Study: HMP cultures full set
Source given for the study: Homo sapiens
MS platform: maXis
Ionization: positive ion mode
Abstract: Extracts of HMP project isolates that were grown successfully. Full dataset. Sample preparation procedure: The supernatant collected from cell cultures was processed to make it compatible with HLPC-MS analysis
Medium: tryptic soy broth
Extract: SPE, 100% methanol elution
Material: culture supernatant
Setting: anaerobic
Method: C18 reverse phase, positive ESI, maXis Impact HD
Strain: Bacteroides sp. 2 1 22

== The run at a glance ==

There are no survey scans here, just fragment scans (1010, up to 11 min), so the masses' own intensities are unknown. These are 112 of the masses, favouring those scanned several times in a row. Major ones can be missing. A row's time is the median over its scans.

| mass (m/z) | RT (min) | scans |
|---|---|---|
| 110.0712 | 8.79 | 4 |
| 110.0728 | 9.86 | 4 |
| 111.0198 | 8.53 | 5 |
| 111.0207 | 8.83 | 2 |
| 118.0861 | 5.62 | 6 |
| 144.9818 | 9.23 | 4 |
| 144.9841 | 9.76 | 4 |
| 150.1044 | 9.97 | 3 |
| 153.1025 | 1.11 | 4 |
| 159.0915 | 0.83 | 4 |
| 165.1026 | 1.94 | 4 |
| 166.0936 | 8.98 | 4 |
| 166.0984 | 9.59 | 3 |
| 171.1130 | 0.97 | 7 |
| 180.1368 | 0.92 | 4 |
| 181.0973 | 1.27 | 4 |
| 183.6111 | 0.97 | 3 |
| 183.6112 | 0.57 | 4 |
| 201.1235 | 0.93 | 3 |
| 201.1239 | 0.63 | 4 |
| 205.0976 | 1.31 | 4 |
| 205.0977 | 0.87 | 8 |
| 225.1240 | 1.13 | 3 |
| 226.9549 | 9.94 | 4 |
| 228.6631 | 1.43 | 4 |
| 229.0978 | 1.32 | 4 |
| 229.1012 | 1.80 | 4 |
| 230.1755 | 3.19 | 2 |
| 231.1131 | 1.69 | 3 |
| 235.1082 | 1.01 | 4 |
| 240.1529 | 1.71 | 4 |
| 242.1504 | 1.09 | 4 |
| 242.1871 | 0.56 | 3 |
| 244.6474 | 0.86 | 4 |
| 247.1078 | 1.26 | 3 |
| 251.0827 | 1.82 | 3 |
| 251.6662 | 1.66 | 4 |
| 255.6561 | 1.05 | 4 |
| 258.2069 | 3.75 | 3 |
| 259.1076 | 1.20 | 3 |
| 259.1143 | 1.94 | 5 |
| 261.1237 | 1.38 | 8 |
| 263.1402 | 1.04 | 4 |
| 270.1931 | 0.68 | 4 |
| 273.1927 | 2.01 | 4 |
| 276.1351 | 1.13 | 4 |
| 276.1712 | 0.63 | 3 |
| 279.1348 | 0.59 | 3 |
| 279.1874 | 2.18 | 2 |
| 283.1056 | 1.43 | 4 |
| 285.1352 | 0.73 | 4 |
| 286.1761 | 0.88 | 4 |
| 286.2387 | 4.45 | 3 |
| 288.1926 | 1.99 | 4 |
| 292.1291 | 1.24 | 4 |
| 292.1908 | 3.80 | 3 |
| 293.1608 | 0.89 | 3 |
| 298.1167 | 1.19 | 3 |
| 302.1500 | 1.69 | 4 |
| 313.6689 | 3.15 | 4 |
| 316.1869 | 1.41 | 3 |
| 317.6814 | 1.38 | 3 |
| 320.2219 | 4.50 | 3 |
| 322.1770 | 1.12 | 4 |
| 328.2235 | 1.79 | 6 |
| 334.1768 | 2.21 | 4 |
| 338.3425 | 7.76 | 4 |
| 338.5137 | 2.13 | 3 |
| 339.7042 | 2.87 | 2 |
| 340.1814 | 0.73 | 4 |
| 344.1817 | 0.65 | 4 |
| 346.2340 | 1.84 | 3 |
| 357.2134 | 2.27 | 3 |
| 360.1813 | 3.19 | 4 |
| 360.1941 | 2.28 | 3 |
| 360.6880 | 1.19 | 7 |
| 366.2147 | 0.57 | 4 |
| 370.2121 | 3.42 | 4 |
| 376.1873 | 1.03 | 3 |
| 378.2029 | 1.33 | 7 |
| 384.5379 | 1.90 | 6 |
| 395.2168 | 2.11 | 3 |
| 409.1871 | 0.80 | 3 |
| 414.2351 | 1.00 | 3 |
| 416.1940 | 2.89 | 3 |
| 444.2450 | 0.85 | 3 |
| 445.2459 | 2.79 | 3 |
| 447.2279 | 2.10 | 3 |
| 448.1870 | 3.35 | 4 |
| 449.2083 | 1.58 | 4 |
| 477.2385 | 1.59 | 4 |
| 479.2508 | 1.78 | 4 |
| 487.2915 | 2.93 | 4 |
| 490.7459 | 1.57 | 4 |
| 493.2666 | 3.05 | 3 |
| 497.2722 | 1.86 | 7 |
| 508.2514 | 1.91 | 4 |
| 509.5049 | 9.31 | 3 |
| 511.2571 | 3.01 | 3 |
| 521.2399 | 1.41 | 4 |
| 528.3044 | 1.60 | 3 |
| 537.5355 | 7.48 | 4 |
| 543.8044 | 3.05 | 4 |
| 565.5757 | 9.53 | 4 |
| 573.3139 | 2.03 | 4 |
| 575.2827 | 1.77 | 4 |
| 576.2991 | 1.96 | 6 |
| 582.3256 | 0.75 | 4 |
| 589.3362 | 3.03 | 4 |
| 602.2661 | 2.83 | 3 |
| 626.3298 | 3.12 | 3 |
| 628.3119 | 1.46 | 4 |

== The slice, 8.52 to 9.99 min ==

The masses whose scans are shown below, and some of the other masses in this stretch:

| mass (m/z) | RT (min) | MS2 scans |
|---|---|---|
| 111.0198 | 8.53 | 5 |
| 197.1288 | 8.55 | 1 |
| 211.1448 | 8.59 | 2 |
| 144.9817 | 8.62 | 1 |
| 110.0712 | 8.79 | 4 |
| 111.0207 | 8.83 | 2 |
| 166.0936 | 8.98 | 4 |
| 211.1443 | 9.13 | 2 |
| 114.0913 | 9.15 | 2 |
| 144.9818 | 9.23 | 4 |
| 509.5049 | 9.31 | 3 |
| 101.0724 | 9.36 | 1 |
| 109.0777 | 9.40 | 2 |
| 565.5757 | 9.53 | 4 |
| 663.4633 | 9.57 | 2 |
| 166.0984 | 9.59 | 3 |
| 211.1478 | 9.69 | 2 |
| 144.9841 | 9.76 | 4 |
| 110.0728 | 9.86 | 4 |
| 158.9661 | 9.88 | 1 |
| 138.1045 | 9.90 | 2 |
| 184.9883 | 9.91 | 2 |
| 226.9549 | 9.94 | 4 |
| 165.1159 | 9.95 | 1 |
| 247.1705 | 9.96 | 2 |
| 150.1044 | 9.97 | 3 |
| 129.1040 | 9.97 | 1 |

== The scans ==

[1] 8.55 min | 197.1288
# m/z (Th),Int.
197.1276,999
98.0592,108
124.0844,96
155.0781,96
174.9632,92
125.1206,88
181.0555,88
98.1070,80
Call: Tentative composition C10H17N2O2+.

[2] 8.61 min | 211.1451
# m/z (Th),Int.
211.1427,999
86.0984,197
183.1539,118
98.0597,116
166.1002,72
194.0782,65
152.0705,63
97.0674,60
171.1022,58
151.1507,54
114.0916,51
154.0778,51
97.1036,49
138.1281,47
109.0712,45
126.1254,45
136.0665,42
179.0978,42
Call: The ion is C11H19N2O2+.

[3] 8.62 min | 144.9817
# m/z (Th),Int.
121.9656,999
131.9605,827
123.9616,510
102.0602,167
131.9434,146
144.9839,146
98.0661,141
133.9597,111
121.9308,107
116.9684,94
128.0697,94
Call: Likely inorganic or metal-containing ion.

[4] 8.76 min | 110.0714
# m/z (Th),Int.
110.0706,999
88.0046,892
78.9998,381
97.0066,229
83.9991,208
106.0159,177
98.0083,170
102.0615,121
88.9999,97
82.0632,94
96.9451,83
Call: The ion is C5H8N3+. A better scan would help confirm this. Much of the strong signal is not assigned to this ion.

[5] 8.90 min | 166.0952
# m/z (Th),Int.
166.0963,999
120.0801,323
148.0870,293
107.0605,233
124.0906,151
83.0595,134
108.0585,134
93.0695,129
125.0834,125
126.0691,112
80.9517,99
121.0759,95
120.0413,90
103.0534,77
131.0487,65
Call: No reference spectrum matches. No confident formula. By mass alone: 93.0695 C7H9+.

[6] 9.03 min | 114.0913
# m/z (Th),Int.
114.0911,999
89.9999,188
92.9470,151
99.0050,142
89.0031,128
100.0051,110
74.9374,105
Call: The ion is C6H12NO+. A better scan would help confirm this.

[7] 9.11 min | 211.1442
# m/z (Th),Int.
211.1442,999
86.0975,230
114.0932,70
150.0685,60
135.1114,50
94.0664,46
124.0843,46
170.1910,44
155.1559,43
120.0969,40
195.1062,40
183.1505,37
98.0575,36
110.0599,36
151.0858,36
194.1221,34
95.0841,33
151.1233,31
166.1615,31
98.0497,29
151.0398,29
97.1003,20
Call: Fragments: 183.1505 C10H19N2O+, 151.1233 C9H15N2+, 151.0858 C8H11N2O+, 110.0599 C6H8NO+, 97.1003 C7H13+, 86.0975 C5H12N+. Likely formula C11H18N2O2 ([M+H]+, ion C11H19N2O2+).

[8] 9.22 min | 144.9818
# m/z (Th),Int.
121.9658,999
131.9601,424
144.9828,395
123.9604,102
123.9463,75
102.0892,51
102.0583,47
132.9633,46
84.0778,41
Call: Likely inorganic or metal-containing ion.

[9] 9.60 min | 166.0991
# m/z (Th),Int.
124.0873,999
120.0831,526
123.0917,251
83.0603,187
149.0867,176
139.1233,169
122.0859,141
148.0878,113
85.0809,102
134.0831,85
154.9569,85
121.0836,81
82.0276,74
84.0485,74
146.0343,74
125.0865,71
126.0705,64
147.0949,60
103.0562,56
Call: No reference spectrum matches. No confident formula. Losses from the precursor: H2O to 148.0878. By mass alone: 123.0917 C7H11N2+, 83.0603 C4H7N2+.

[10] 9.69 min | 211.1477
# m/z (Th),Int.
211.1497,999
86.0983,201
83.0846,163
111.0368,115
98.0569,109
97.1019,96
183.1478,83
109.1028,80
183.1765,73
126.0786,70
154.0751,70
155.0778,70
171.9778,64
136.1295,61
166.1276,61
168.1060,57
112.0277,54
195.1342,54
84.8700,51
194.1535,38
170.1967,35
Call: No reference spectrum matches. No confident formula. By mass alone: 97.1019 C7H13+.

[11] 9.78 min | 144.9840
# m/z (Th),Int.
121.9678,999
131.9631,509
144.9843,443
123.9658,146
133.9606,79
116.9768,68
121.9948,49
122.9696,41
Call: Tentative composition C5H2N2NaS+. A better scan would help confirm this. Much of the strong signal is not assigned to this ion.

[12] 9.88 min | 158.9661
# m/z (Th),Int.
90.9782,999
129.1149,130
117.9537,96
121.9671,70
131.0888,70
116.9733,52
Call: Likely salt cluster ion.

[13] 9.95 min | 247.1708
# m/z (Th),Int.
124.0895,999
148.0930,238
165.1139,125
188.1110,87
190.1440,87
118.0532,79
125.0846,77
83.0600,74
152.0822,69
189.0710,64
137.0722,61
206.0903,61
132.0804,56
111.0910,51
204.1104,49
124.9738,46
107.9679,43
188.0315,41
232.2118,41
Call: Tentative composition C16H23O2+. A better scan would help confirm this.

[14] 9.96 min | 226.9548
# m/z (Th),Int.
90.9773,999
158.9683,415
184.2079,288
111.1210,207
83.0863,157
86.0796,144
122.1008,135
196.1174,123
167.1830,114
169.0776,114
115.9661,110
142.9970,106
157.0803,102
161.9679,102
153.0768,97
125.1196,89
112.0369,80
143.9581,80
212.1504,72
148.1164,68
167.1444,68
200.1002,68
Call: Tentative composition C4H5Cl2N4OS+. A better scan would help confirm this. Much of the strong signal is not assigned to this ion.

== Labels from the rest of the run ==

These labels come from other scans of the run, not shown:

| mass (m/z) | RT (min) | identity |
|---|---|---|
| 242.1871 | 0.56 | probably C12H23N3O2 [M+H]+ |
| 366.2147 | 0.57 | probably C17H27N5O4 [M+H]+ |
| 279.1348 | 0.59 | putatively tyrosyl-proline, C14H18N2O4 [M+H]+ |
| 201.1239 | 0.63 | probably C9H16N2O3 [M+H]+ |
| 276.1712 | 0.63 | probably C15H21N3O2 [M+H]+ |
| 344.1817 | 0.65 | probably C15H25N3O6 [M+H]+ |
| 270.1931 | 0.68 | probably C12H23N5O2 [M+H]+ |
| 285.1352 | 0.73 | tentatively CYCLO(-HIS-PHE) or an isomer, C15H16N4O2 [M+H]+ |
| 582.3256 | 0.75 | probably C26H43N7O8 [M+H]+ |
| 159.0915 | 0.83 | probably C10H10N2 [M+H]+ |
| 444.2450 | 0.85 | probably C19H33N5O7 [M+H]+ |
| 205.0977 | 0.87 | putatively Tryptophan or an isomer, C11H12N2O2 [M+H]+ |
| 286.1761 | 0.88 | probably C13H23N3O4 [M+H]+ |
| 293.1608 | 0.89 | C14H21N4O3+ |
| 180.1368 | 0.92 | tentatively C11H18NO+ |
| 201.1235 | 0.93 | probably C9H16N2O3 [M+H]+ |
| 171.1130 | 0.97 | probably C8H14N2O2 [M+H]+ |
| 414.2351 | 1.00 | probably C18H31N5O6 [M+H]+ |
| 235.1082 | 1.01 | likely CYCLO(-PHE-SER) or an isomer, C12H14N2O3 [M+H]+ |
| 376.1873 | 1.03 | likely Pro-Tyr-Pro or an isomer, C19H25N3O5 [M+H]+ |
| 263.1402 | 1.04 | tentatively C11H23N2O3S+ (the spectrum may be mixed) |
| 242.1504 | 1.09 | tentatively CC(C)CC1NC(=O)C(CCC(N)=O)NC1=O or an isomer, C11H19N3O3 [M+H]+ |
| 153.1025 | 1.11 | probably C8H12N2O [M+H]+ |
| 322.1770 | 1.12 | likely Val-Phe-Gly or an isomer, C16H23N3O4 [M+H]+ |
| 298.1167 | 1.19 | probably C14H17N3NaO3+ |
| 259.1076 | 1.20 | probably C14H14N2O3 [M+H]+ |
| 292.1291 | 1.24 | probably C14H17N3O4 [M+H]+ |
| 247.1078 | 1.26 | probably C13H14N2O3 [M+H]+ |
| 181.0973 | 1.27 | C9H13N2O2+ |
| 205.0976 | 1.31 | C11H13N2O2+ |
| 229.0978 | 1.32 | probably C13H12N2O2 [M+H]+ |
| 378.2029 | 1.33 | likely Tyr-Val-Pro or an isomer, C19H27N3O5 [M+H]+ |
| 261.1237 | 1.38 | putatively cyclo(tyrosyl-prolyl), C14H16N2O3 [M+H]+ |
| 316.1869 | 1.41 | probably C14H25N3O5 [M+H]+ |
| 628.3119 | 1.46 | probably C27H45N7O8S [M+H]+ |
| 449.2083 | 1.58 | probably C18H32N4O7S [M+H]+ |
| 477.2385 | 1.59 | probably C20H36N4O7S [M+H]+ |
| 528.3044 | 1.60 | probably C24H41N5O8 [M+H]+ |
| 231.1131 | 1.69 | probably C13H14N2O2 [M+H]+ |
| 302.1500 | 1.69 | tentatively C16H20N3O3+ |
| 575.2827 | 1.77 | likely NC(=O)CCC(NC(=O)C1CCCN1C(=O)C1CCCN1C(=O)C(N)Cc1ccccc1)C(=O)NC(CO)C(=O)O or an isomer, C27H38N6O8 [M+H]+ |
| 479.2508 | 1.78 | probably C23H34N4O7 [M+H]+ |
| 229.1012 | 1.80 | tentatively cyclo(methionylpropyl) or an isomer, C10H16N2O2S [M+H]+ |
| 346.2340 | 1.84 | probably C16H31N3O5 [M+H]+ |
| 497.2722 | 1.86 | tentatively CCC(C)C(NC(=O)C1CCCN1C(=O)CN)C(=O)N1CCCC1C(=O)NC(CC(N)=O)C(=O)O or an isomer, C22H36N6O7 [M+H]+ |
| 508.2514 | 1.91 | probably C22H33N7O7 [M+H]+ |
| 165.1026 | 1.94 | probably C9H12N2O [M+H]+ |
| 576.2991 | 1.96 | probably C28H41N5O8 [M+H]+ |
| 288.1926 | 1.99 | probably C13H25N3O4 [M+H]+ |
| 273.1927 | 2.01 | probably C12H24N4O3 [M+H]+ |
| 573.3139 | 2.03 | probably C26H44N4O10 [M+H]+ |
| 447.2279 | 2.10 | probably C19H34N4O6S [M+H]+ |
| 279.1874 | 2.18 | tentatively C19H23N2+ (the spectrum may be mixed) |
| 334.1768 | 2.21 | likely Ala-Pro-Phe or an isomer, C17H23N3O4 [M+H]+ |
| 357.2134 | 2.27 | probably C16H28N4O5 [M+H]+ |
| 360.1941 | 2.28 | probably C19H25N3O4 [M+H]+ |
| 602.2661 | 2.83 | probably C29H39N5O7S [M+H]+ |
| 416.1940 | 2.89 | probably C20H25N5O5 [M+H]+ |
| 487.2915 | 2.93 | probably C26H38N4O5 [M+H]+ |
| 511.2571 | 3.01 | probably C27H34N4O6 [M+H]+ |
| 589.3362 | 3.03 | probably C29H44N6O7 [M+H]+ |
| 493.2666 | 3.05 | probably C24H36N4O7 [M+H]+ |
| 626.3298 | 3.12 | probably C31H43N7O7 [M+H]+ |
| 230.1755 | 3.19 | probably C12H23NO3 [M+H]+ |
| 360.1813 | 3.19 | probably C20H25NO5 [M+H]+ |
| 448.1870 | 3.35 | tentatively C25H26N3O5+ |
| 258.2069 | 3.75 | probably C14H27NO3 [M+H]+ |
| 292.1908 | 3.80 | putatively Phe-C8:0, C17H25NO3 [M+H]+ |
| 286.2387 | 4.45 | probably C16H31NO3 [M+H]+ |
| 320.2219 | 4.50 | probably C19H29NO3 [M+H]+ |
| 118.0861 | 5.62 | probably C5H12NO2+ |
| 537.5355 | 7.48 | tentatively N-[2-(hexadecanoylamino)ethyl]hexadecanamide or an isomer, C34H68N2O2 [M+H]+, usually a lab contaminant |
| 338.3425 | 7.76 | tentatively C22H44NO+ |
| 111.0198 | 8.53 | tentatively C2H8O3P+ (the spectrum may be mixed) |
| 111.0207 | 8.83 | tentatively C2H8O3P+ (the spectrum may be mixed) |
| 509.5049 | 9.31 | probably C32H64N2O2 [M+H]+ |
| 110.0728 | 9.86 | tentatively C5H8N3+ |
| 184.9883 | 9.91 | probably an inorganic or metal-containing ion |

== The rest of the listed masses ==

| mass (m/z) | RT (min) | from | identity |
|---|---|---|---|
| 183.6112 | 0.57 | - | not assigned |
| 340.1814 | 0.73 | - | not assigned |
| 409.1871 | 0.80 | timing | probably [2M+H]+ of the molecule that gives 205.0977 (putatively Tryptophan or an isomer) |
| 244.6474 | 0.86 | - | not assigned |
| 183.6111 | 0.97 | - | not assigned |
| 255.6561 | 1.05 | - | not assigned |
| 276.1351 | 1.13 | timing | probably [M+NH4]+ of the molecule that gives 259.1076 (C14H14N2O3) |
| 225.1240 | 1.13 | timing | probably [M+H-NH3]+ of the molecule that gives 242.1504 (tentatively CC(C)CC1NC(=O)C(CCC(N)=O)NC1=O or an isomer) |
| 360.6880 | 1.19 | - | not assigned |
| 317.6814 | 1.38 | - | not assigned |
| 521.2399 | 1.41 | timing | probably [2M+H]+ of the molecule that gives 261.1237 (putatively cyclo(tyrosyl-prolyl)) |
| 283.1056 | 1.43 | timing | probably [M+Na]+ of the molecule that gives 261.1237 (putatively cyclo(tyrosyl-prolyl)) |
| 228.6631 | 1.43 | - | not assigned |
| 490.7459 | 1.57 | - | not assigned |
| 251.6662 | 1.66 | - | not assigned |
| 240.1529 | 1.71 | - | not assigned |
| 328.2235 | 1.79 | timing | probably [M+H-H2O]+ of the molecule that gives 346.2340 (C16H31N3O5) |
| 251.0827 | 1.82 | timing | probably [M+Na]+ of the molecule that gives 229.1012 (tentatively cyclo(methionylpropyl) or an isomer) |
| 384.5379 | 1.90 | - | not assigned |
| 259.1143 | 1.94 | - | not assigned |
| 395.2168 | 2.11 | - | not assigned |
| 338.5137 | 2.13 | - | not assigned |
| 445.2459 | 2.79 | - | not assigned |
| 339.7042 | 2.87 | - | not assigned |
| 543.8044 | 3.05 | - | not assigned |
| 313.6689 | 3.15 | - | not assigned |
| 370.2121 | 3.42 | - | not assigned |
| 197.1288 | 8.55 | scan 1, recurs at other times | tentatively C10H17N2O2+ (perhaps background, or a peak's tail) |
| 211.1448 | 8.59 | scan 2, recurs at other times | probably C11H19N2O2+ (perhaps background, or a peak's tail) |
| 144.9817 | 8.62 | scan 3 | probably an inorganic or metal-containing ion |
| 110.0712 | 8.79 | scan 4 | probably C5H8N3+ (the spectrum may be mixed) |
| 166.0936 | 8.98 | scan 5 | not assigned |
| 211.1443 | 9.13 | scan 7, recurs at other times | probably C11H18N2O2 [M+H]+ (perhaps background, or a peak's tail) |
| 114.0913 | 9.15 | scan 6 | probably C6H12NO+ |
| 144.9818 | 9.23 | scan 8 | probably an inorganic or metal-containing ion |
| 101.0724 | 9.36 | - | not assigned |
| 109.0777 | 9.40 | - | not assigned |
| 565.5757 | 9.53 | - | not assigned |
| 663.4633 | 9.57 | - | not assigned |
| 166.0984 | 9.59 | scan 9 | not assigned |
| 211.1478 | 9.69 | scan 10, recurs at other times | not assigned (perhaps background, or a peak's tail) |
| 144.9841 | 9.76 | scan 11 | tentatively C5H2N2NaS+ (the spectrum may be mixed) |
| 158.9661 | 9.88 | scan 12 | probably a salt cluster ion |
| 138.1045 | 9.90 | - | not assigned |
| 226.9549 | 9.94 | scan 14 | tentatively C4H5Cl2N4OS+ (the spectrum may be mixed) |
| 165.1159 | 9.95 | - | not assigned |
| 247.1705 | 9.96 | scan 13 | tentatively C16H23O2+ |
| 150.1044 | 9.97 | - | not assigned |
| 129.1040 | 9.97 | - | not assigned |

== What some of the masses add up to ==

- At 0.87 min, 2 masses probably come from one molecule, putatively Tryptophan or an isomer (C11H12N2O2): 205.0977 [M+H]+ and 409.1871 [2M+H]+.
- At 1.09 min, 2 masses probably come from one molecule, tentatively CC(C)CC1NC(=O)C(CCC(N)=O)NC1=O or an isomer (C11H19N3O3): 242.1504 [M+H]+ and 225.1240 [M+H-NH3]+.
- At 1.20 min, 2 masses probably come from one molecule, C14H14N2O3: 259.1076 [M+H]+ and 276.1351 [M+NH4]+.
- At 1.38 min, 3 masses probably come from one molecule, putatively cyclo(tyrosyl-prolyl) (C14H16N2O3): 261.1237 [M+H]+, 283.1056 [M+Na]+ and 521.2399 [2M+H]+.
- At 1.80 min, 2 masses probably come from one molecule, tentatively cyclo(methionylpropyl) or an isomer (C10H16N2O2S): 229.1012 [M+H]+ and 251.0827 [M+Na]+.
- At 1.84 min, 2 masses probably come from one molecule, C16H31N3O5: 346.2340 [M+H]+ and 328.2235 [M+H-H2O]+.